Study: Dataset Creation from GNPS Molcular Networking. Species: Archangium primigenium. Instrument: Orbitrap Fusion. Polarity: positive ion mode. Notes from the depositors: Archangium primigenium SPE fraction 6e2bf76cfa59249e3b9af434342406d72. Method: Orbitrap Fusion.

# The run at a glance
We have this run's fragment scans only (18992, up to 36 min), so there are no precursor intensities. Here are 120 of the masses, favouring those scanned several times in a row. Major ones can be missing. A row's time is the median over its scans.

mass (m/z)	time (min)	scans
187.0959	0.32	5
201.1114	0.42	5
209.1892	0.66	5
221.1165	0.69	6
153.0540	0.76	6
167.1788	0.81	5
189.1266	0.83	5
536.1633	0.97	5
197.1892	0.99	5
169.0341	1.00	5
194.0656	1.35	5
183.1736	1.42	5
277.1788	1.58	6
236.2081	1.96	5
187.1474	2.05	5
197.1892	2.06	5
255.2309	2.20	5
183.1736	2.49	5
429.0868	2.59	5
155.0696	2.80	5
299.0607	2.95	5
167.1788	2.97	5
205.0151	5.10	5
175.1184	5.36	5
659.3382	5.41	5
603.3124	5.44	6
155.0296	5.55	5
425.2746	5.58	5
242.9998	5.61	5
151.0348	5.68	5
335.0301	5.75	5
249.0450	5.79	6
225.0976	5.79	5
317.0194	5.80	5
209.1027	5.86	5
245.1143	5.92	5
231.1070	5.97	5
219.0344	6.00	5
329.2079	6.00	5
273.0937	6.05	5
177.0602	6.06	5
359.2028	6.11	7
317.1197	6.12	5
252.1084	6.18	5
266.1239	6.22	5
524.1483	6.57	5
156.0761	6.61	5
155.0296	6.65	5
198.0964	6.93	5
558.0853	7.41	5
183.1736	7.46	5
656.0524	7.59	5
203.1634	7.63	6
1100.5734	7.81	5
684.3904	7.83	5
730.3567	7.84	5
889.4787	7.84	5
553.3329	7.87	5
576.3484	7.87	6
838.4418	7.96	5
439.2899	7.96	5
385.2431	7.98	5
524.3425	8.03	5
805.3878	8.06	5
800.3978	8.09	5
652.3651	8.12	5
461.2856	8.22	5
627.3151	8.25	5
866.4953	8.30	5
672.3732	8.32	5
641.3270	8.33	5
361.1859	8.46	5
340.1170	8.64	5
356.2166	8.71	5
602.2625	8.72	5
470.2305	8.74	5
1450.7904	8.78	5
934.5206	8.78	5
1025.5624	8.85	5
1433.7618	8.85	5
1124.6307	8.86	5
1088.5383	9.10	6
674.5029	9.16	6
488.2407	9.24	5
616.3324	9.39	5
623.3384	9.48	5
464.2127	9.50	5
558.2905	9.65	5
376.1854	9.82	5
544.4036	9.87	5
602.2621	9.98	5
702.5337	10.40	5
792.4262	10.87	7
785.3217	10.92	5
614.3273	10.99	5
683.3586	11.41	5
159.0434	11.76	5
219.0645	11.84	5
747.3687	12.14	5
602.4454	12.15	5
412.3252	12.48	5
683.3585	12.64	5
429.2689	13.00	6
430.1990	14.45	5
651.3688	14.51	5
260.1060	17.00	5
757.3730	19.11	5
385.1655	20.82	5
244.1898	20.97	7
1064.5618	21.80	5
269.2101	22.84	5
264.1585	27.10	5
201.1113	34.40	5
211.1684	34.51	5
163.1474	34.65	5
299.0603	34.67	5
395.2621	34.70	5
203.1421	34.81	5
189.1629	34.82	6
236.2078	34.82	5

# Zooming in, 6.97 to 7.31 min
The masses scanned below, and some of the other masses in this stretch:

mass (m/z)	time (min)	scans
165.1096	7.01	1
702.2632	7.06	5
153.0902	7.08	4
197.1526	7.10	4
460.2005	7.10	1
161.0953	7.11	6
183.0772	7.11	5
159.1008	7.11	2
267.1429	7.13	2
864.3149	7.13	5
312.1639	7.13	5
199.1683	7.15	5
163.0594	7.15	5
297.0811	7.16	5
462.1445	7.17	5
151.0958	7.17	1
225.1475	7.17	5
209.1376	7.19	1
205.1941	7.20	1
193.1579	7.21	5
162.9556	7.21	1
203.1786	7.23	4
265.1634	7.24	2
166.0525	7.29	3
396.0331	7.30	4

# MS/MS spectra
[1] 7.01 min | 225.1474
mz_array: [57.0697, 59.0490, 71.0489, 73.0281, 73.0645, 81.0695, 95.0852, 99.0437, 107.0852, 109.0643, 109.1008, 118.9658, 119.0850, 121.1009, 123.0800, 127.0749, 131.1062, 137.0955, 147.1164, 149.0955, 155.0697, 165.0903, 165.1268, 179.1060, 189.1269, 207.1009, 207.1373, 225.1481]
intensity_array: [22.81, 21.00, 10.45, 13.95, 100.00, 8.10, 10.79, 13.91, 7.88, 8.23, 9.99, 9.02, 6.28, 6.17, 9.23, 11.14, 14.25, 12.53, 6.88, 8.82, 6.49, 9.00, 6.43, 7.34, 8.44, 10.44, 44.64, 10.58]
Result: The ion is C13H21O3+.
Peak assignments: m/z 57.0697 C4H9+ loss of C9H12O3; m/z 59.0490 C3H7O+ loss of C10H14O2; m/z 71.0489 C4H7O+ loss of C9H14O2; m/z 73.0281 C3H5O2+ loss of C10H16O; m/z 73.0645 C4H9O+ loss of C9H12O2; m/z 81.0695 C6H9+ loss of C7H12O3; m/z 95.0852 C7H11+ loss of C6H10O3; m/z 99.0437 C5H7O2+ loss of C8H14O; m/z 107.0852 C8H11+ loss of C5H10O3; m/z 109.0643 C7H9O+ loss of C6H12O2; m/z 109.1008 C8H13+ loss of C5H8O3; m/z 119.0850 C9H11+ loss of C4H10O3; m/z 121.1009 C9H13+ loss of C4H8O3; m/z 123.0800 C8H11O+ loss of C5H10O2; m/z 127.0749 C7H11O2+ loss of C6H10O; m/z 131.1062 C7H15O2+ loss of C6H6O; m/z 137.0955 C9H13O+ loss of C4H8O2; m/z 147.1164 C11H15+ loss of C2H6O3; m/z 149.0955 C10H13O+ loss of C3H8O2; m/z 155.0697 C8H11O3+ loss of C5H10; m/z 165.0903 C10H13O2+ loss of C3H8O; m/z 165.1268 C11H17O+ loss of C2H4O2; m/z 179.1060 C11H15O2+ loss of C2H6O; m/z 189.1269 C13H17O+ loss of 2 H2O; m/z 207.1373 C13H19O2+ loss of H2O; m/z 225.1481 C13H21O3+ (precursor)

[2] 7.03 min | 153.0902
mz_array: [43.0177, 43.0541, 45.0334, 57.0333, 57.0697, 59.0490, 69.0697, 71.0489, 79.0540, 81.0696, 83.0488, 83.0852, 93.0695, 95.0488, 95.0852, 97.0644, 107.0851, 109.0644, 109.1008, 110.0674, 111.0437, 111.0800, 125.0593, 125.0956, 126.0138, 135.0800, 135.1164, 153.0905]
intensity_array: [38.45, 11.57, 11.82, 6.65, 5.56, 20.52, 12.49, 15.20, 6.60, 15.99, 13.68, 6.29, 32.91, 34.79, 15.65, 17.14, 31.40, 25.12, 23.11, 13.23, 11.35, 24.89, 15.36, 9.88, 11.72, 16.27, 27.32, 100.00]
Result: Likely formula C9H12O2 ([M+H]+, ion C9H13O2+).
Peak assignments: m/z 43.0177 C2H3O+ loss of C7H10O; m/z 43.0541 C3H7+ loss of C6H6O2; m/z 45.0334 C2H5O+ loss of C7H8O; m/z 57.0333 C3H5O+ loss of C6H8O; m/z 57.0697 C4H9+ loss of C5H4O2; m/z 59.0490 C3H7O+ loss of C6H6O; m/z 69.0697 C5H9+ loss of C4H4O2; m/z 71.0489 C4H7O+ loss of C5H6O; m/z 79.0540 C6H7+ loss of C3H6O2; m/z 81.0696 C6H9+ loss of C3H4O2; m/z 83.0488 C5H7O+ loss of C4H6O; m/z 83.0852 C6H11+ loss of C3H2O2; m/z 93.0695 C7H9+ loss of C2H4O2; m/z 95.0488 C6H7O+ loss of C3H6O; m/z 95.0852 C7H11+ loss of C2H2O2; m/z 97.0644 C6H9O+ loss of C3H4O; m/z 107.0851 C8H11+ loss of CH2O2; m/z 109.0644 C7H9O+ loss of C2H4O; m/z 109.1008 C8H13+ loss of CO2; m/z 111.0437 C6H7O2+ loss of C3H6; m/z 111.0800 C7H11O+ loss of C2H2O; m/z 125.0593 C7H9O2+ loss of C2H4; m/z 125.0956 C8H13O+ loss of CO; m/z 135.0800 C9H11O+ loss of H2O; m/z 153.0905 C9H13O2+ (precursor)

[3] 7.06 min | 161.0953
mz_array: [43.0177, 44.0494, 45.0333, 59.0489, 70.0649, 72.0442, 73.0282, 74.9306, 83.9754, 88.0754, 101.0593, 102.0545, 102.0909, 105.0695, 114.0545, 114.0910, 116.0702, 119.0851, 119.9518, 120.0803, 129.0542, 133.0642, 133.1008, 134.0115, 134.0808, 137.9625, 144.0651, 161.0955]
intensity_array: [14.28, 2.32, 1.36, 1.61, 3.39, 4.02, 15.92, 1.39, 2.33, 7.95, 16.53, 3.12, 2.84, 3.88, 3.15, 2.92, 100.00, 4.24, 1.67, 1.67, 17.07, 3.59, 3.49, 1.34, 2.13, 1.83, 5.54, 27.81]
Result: The ion is C11H13O+. Another ion of the same compound would help confirm this. Some main peaks are unassigned, so the spectrum may be mixed.

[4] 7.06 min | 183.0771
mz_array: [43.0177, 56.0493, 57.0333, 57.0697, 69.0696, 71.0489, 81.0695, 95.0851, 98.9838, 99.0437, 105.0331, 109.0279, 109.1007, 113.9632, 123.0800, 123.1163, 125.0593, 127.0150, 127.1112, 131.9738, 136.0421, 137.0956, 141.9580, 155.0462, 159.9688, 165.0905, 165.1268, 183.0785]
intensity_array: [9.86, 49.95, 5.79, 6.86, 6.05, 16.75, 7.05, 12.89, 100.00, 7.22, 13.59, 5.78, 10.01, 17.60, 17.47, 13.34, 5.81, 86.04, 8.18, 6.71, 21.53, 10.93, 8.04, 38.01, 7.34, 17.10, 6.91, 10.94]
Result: [M+H]+ of C6H15O4P; a weak lead is Triethyl phosphate, CCOP(=O)(OCC)OCC or something close to it.
Peak assignments: m/z 43.0177 C2H3O+; m/z 57.0333 C3H5O+; m/z 57.0697 C4H9+ loss of C2H7O4P; m/z 69.0696 C5H9+; m/z 71.0489 C4H7O+; m/z 81.0695 C6H9+; m/z 98.9838 H4O4P+ loss of C6H12; m/z 127.0150 C2H8O4P+ loss of C4H8; m/z 155.0462 C4H12O4P+ loss of C2H4; m/z 183.0785 C6H16O4P+ (precursor)
Possible structures for C6H15O4P [M+H]+ (probability): Triethyl phosphate, CCOP(=O)(OCC)OCC (0.13); not listed (0.87)

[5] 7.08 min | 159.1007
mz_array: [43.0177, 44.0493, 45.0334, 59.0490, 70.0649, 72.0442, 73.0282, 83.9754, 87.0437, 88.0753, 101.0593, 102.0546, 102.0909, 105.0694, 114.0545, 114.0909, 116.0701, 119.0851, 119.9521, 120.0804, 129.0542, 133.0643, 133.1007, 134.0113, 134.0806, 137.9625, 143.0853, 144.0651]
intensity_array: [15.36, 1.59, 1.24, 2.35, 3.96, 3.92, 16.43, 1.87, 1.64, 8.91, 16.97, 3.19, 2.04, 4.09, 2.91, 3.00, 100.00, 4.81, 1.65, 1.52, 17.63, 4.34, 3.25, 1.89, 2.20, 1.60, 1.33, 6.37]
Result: Likely formula C8H14O3 ([M+H]+, ion C8H15O3+). Some main peaks are unassigned, so the spectrum may be mixed.

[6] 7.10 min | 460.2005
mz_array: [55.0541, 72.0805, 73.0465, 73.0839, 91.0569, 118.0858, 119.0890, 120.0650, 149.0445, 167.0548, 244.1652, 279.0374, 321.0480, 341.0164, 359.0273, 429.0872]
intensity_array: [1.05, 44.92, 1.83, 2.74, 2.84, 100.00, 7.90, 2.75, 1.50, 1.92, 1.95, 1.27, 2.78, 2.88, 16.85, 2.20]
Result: Formula candidates: C17H34NO13+, score 0.63. Low-mass fragments fit 118.0858 C5H12NO2+, 72.0805 C4H10N+.

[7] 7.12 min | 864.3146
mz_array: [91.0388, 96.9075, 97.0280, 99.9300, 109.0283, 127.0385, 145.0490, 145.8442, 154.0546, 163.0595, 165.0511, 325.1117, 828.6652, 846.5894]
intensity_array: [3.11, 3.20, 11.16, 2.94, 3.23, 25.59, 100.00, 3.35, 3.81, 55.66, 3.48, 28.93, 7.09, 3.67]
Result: Low-mass fragments fit 163.0595 C6H11O5+, 145.0490 C6H9O4+, 127.0385 C6H7O3+, 97.0280 C5H5O2+. Possible markers: 163.0595 (hexose oxonium).

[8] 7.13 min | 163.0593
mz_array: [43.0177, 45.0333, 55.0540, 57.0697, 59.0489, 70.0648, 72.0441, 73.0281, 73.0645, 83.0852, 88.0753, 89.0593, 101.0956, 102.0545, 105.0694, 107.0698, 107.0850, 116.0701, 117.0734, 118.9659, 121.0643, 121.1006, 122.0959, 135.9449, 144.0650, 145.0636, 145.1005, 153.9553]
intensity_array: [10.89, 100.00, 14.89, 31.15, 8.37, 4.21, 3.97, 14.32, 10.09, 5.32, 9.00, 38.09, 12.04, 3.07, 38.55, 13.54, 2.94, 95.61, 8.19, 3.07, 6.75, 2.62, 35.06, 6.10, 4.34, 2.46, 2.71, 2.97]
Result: The ion is C6H11O5+.
Peak assignments: m/z 43.0177 C2H3O+ loss of C4H8O4; m/z 45.0333 C2H5O+ loss of C4H6O4; m/z 55.0540 C4H7+ loss of C2H4O5; m/z 57.0697 C4H9+ loss of C2H2O5; m/z 59.0489 C3H7O+ loss of C3H4O4; m/z 73.0281 C3H5O2+ loss of C3H6O3; m/z 73.0645 C4H9O+ loss of C2H2O4; m/z 89.0593 C4H9O2+ loss of C2H2O3; m/z 107.0698 C4H11O3+ loss of C2O2

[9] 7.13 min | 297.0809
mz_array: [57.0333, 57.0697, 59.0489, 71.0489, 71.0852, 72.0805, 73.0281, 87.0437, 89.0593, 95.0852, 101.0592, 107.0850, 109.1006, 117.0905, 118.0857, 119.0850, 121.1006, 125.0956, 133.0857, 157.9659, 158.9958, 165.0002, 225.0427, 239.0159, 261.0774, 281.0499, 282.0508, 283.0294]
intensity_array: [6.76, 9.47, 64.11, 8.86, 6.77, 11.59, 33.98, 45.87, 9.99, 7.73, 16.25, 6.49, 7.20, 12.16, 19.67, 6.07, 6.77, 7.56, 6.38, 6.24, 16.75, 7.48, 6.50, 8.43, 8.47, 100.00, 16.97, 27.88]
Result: Low-mass fragments fit 133.0857 C6H13O3+, 118.0857 C5H12NO2+, 101.0592 C5H9O2+, 95.0852 C7H11+, 89.0593 C4H9O2+, 87.0437 C4H7O2+, 73.0281 C3H5O2+, 72.0805 C4H10N+, 71.0852 C5H11+, 71.0489 C4H7O+, 59.0489 C3H7O+, 57.0697 C4H9+, 57.0333 C3H5O+.

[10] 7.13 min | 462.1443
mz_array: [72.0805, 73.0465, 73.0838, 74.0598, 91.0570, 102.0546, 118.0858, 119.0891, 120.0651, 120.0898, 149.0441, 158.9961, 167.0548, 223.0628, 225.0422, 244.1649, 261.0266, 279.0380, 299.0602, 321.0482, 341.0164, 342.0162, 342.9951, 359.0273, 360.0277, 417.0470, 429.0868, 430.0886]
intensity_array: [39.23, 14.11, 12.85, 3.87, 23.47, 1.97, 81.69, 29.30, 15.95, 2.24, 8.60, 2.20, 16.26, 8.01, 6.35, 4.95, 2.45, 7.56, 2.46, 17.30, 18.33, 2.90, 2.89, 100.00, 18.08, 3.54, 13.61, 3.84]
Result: Reads as siloxane background ion.

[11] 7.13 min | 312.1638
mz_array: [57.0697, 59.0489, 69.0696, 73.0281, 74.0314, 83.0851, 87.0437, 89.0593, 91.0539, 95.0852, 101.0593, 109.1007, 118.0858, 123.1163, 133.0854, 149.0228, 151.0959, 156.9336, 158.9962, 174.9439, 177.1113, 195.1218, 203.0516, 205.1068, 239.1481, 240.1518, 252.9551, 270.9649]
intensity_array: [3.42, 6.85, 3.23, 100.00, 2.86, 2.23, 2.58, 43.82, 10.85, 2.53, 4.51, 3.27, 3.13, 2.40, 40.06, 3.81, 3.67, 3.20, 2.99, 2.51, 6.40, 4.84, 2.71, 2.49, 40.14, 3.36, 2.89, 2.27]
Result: Likely formula C12H22O8 ([M+NH4]+, ion C12H26NO8+).
Peak assignments: m/z 59.0489 C3H7O+; m/z 73.0281 C3H5O2+; m/z 89.0593 C4H9O2+; m/z 91.0539 C7H7+; m/z 101.0593 C5H9O2+; m/z 133.0854 C6H13O3+ loss of C6H13NO5; m/z 177.1113 C8H17O4+ loss of C4H9NO4; m/z 195.1218 C8H19O5+ loss of C4H7NO3; m/z 239.1481 C10H23O6+ loss of C2H3NO2
Possible structures for C12H22O8 [M+NH4]+ (probability): O=COCCOCCOCCOCCOCCOC=O (in silico) (0.14); O=C(O)CCOCCOCCOCCOCCC(=O)O (0.07); not listed (0.79)

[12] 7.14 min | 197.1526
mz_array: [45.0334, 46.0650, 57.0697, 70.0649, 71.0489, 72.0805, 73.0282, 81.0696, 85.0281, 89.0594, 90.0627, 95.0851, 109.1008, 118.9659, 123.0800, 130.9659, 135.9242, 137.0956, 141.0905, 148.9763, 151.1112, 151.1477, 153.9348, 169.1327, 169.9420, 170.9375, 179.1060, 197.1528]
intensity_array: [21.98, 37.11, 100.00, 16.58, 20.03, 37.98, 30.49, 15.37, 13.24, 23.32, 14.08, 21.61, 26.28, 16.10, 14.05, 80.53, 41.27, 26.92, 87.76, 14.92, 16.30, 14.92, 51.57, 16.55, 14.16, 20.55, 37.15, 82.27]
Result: Losses from the precursor: CH2O2 to 151.1477, C2H6O to 151.1112, C4H8 to 141.0905. Low-mass fragments fit 169.1327 C9H17N2O+, 151.1477 C11H19+, 151.1112 C10H15O+, 141.0905 C8H13O2+, 137.0956 C9H13O+, 123.0800 C8H11O+, 109.1008 C8H13+, 95.0851 C7H11+, 89.0594 C4H9O2+, 85.0281 C4H5O2+, 81.0696 C6H9+, 73.0282 C3H5O2+, 71.0489 C4H7O+, 57.0697 C4H9+, 46.0650 C2H8N+, 45.0334 C2H5O+. Possible markers: 89.0594 (polyethylene glycol unit).

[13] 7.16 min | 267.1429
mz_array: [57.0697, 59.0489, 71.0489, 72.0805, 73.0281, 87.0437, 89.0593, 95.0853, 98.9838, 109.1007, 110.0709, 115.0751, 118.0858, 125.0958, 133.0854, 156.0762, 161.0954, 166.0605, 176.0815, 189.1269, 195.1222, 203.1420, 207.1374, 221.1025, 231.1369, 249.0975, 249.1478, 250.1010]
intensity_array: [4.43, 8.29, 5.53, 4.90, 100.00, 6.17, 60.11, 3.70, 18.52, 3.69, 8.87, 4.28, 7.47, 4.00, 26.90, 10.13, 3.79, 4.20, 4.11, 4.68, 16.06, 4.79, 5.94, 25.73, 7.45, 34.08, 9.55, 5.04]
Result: Best ion formula, uncertain: C11H23O7+. The call may need more than this one scan.
Peak assignments: m/z 57.0697 C4H9+; m/z 59.0489 C3H7O+; m/z 71.0489 C4H7O+ loss of C7H16O6; m/z 73.0281 C3H5O2+ loss of C8H18O5; m/z 87.0437 C4H7O2+ loss of C7H16O5; m/z 89.0593 C4H9O2+ loss of C7H14O5; m/z 115.0751 C6H11O2+ loss of C5H12O5; m/z 125.0958 C8H13O+; m/z 133.0854 C6H13O3+ loss of C5H10O4; m/z 195.1222 C8H19O5+ loss of C3H4O2
Possible structures for C11H22O7 [M+H]+ (probability): O=COCCOCCOCCOCCOCCO (in silico) (0.15); not listed (0.85)

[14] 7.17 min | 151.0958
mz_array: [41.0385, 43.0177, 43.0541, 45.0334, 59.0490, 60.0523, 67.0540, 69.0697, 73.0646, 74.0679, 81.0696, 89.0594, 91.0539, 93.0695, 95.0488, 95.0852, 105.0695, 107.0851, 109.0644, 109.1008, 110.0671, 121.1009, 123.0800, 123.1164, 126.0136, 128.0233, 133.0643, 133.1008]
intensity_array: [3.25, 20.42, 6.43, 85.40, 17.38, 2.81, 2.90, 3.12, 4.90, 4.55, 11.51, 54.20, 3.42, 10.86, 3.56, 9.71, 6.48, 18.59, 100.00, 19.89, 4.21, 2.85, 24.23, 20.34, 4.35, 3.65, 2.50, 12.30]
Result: Likely formula C6H14O4 ([M+H]+, ion C6H15O4+).

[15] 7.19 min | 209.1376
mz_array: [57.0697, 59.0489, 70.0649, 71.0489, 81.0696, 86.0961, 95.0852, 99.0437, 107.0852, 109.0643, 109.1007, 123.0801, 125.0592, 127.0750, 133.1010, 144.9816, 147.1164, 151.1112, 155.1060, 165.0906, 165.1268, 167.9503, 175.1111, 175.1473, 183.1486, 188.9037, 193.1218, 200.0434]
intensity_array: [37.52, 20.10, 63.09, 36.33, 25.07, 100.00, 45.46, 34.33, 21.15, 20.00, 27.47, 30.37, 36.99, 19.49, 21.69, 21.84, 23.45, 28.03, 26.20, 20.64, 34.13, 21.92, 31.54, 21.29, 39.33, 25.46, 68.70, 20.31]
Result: Losses from the precursor: 3 H2O to 155.1060. Low-mass fragments fit 133.1010 C10H13+, 86.0961 C5H12N+, 81.0696 C6H9+, 70.0649 C4H8N+, 59.0489 C3H7O+, 57.0697 C4H9+. Possible markers: 86.0961 (leucine or isoleucine immonium), 70.0649 (proline immonium).

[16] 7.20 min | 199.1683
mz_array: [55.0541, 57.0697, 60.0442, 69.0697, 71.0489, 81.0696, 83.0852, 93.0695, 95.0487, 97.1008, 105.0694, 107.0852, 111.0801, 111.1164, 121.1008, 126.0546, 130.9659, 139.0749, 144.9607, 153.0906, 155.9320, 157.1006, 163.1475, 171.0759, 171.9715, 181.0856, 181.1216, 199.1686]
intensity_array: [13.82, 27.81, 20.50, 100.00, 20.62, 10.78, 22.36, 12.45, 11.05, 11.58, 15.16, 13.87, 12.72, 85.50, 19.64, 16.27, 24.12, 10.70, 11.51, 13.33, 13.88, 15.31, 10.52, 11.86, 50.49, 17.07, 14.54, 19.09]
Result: The ion is C12H23O2+.
Peak assignments: m/z 55.0541 C4H7+ loss of C8H16O2; m/z 57.0697 C4H9+ loss of C8H14O2; m/z 69.0697 C5H9+ loss of C7H14O2; m/z 71.0489 C4H7O+ loss of C8H16O; m/z 81.0696 C6H9+ loss of C6H14O2; m/z 83.0852 C6H11+ loss of C6H12O2; m/z 93.0695 C7H9+; m/z 95.0487 C6H7O+; m/z 97.1008 C7H13+ loss of C5H10O2; m/z 105.0694 C8H9+; m/z 107.0852 C8H11+; m/z 111.0801 C7H11O+ loss of C5H12O; m/z 111.1164 C8H15+ loss of C4H8O2; m/z 121.1008 C9H13+; m/z 163.1475 C12H19+ loss of 2 H2O; m/z 199.1686 C12H23O2+ (precursor)

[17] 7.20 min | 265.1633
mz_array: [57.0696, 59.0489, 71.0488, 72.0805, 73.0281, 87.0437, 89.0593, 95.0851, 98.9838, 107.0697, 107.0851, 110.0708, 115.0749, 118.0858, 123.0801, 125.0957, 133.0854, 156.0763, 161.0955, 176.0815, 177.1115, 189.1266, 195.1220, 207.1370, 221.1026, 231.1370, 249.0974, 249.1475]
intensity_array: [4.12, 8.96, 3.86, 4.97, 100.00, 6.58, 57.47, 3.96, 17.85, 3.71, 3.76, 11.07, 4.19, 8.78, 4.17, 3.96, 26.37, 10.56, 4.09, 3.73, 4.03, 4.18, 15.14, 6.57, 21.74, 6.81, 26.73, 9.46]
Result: Likely formula C12H24O6 ([M+H]+, ion C12H25O6+).
Peak assignments: m/z 57.0696 C4H9+; m/z 59.0489 C3H7O+; m/z 73.0281 C3H5O2+ loss of C9H20O4; m/z 87.0437 C4H7O2+ loss of C8H18O4; m/z 89.0593 C4H9O2+ loss of C8H16O4; m/z 115.0749 C6H11O2+ loss of C6H14O4; m/z 123.0801 C8H11O+; m/z 133.0854 C6H13O3+ loss of C6H12O3; m/z 161.0955 C11H13O+; m/z 177.1115 C8H17O4+ loss of C4H8O2; m/z 195.1220 C8H19O5+ loss of C4H6O

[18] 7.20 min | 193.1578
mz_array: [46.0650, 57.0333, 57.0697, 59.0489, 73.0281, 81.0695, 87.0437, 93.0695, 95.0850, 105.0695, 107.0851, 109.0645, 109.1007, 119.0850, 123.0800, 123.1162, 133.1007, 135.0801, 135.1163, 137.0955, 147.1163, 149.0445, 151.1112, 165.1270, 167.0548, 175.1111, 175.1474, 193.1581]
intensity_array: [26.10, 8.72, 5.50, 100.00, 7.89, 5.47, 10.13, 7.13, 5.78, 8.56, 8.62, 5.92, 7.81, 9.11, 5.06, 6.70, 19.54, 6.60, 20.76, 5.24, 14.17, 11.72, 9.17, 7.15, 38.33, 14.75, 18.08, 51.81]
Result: Likely formula C13H20O ([M+H]+, ion C13H21O+).
Peak assignments: m/z 57.0333 C3H5O+ loss of C10H16; m/z 57.0697 C4H9+ loss of C9H12O; m/z 59.0489 C3H7O+ loss of C10H14; m/z 81.0695 C6H9+ loss of C7H12O; m/z 93.0695 C7H9+ loss of C6H12O; m/z 95.0850 C7H11+ loss of C6H10O; m/z 105.0695 C8H9+ loss of C5H12O; m/z 107.0851 C8H11+ loss of C5H10O; m/z 109.0645 C7H9O+ loss of C6H12; m/z 109.1007 C8H13+ loss of C5H8O; m/z 119.0850 C9H11+ loss of C4H10O; m/z 123.0800 C8H11O+ loss of C5H10; m/z 123.1162 C9H15+ loss of C4H6O; m/z 133.1007 C10H13+ loss of C3H8O; m/z 135.0801 C9H11O+ loss of C4H10; m/z 135.1163 C10H15+ loss of C3H6O; m/z 137.0955 C9H13O+ loss of C4H8; m/z 147.1163 C11H15+ loss of C2H6O; m/z 151.1112 C10H15O+ loss of C3H6; m/z 165.1270 C11H17O+ loss of C2H4; m/z 175.1474 C13H19+ loss of H2O; m/z 193.1581 C13H21O+ (precursor)

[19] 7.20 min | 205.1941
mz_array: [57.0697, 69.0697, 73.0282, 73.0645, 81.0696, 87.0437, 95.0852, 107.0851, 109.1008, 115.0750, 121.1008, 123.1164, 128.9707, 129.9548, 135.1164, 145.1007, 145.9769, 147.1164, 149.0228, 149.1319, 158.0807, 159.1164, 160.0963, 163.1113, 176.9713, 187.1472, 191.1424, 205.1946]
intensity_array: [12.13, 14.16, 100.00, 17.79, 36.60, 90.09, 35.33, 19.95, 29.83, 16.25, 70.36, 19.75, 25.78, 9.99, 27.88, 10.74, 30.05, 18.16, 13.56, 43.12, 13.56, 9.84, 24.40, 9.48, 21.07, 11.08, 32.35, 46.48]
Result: The ion is C15H25+.

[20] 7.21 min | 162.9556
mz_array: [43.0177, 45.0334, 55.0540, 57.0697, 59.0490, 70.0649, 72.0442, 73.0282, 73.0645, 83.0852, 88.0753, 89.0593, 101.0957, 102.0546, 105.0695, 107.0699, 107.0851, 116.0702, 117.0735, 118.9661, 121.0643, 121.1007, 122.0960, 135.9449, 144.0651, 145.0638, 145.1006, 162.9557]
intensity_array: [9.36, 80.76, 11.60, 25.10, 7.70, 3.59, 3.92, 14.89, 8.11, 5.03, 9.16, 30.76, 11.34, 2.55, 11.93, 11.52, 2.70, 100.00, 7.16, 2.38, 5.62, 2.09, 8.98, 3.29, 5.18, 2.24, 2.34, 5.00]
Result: Unknown.

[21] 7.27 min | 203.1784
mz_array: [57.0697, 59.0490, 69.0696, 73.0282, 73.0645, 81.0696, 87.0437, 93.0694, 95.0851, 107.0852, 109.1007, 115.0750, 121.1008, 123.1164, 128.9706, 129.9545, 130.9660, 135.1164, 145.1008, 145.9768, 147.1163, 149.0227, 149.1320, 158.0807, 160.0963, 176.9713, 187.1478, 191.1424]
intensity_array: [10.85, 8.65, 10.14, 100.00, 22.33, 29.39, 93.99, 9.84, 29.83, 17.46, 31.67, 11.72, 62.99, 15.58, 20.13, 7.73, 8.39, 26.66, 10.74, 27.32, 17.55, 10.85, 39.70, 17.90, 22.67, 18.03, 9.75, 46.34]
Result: The ion is C15H23+. Some main peaks are unassigned, so the spectrum may be mixed.

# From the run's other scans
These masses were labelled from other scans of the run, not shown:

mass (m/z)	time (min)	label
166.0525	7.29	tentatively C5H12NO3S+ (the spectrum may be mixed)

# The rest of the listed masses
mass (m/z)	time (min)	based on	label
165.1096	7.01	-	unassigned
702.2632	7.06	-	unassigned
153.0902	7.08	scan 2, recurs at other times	probably C9H12O2 [M+H]+ (perhaps background, or a peak's tail)
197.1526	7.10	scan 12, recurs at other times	unassigned (perhaps background, or a peak's tail)
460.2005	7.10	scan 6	unassigned
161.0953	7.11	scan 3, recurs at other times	probably C11H13O+ (the spectrum may be mixed) (perhaps background, or a peak's tail)
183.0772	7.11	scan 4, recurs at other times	tentatively Triethyl phosphate or an isomer, C6H15O4P [M+H]+, usually a lab contaminant (perhaps background, or a peak's tail)
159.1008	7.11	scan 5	probably C8H14O3 [M+H]+ (the spectrum may be mixed)
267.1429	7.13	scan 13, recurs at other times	tentatively C11H23O7+ (perhaps background, or a peak's tail)
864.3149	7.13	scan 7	unassigned
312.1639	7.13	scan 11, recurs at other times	probably C12H22O8 [M+NH4]+ (perhaps background, or a peak's tail)
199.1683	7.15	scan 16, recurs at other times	C12H23O2+ (perhaps background, or a peak's tail)
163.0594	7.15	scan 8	C6H11O5+
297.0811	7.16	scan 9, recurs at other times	unassigned (perhaps background, or a peak's tail)
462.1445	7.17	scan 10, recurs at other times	probably a siloxane background ion (perhaps background, or a peak's tail)
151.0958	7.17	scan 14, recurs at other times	probably C6H14O4 [M+H]+ (perhaps background, or a peak's tail)
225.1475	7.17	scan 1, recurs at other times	C13H21O3+ (perhaps background, or a peak's tail)
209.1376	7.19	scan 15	unassigned
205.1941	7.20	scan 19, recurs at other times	probably C15H25+ (perhaps background, or a peak's tail)
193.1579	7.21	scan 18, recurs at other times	probably C13H20O [M+H]+ (perhaps background, or a peak's tail)
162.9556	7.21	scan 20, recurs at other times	unassigned (perhaps background, or a peak's tail)
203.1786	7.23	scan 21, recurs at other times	probably C15H23+ (the spectrum may be mixed) (perhaps background, or a peak's tail)
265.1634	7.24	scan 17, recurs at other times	probably C12H24O6 [M+H]+ (perhaps background, or a peak's tail)
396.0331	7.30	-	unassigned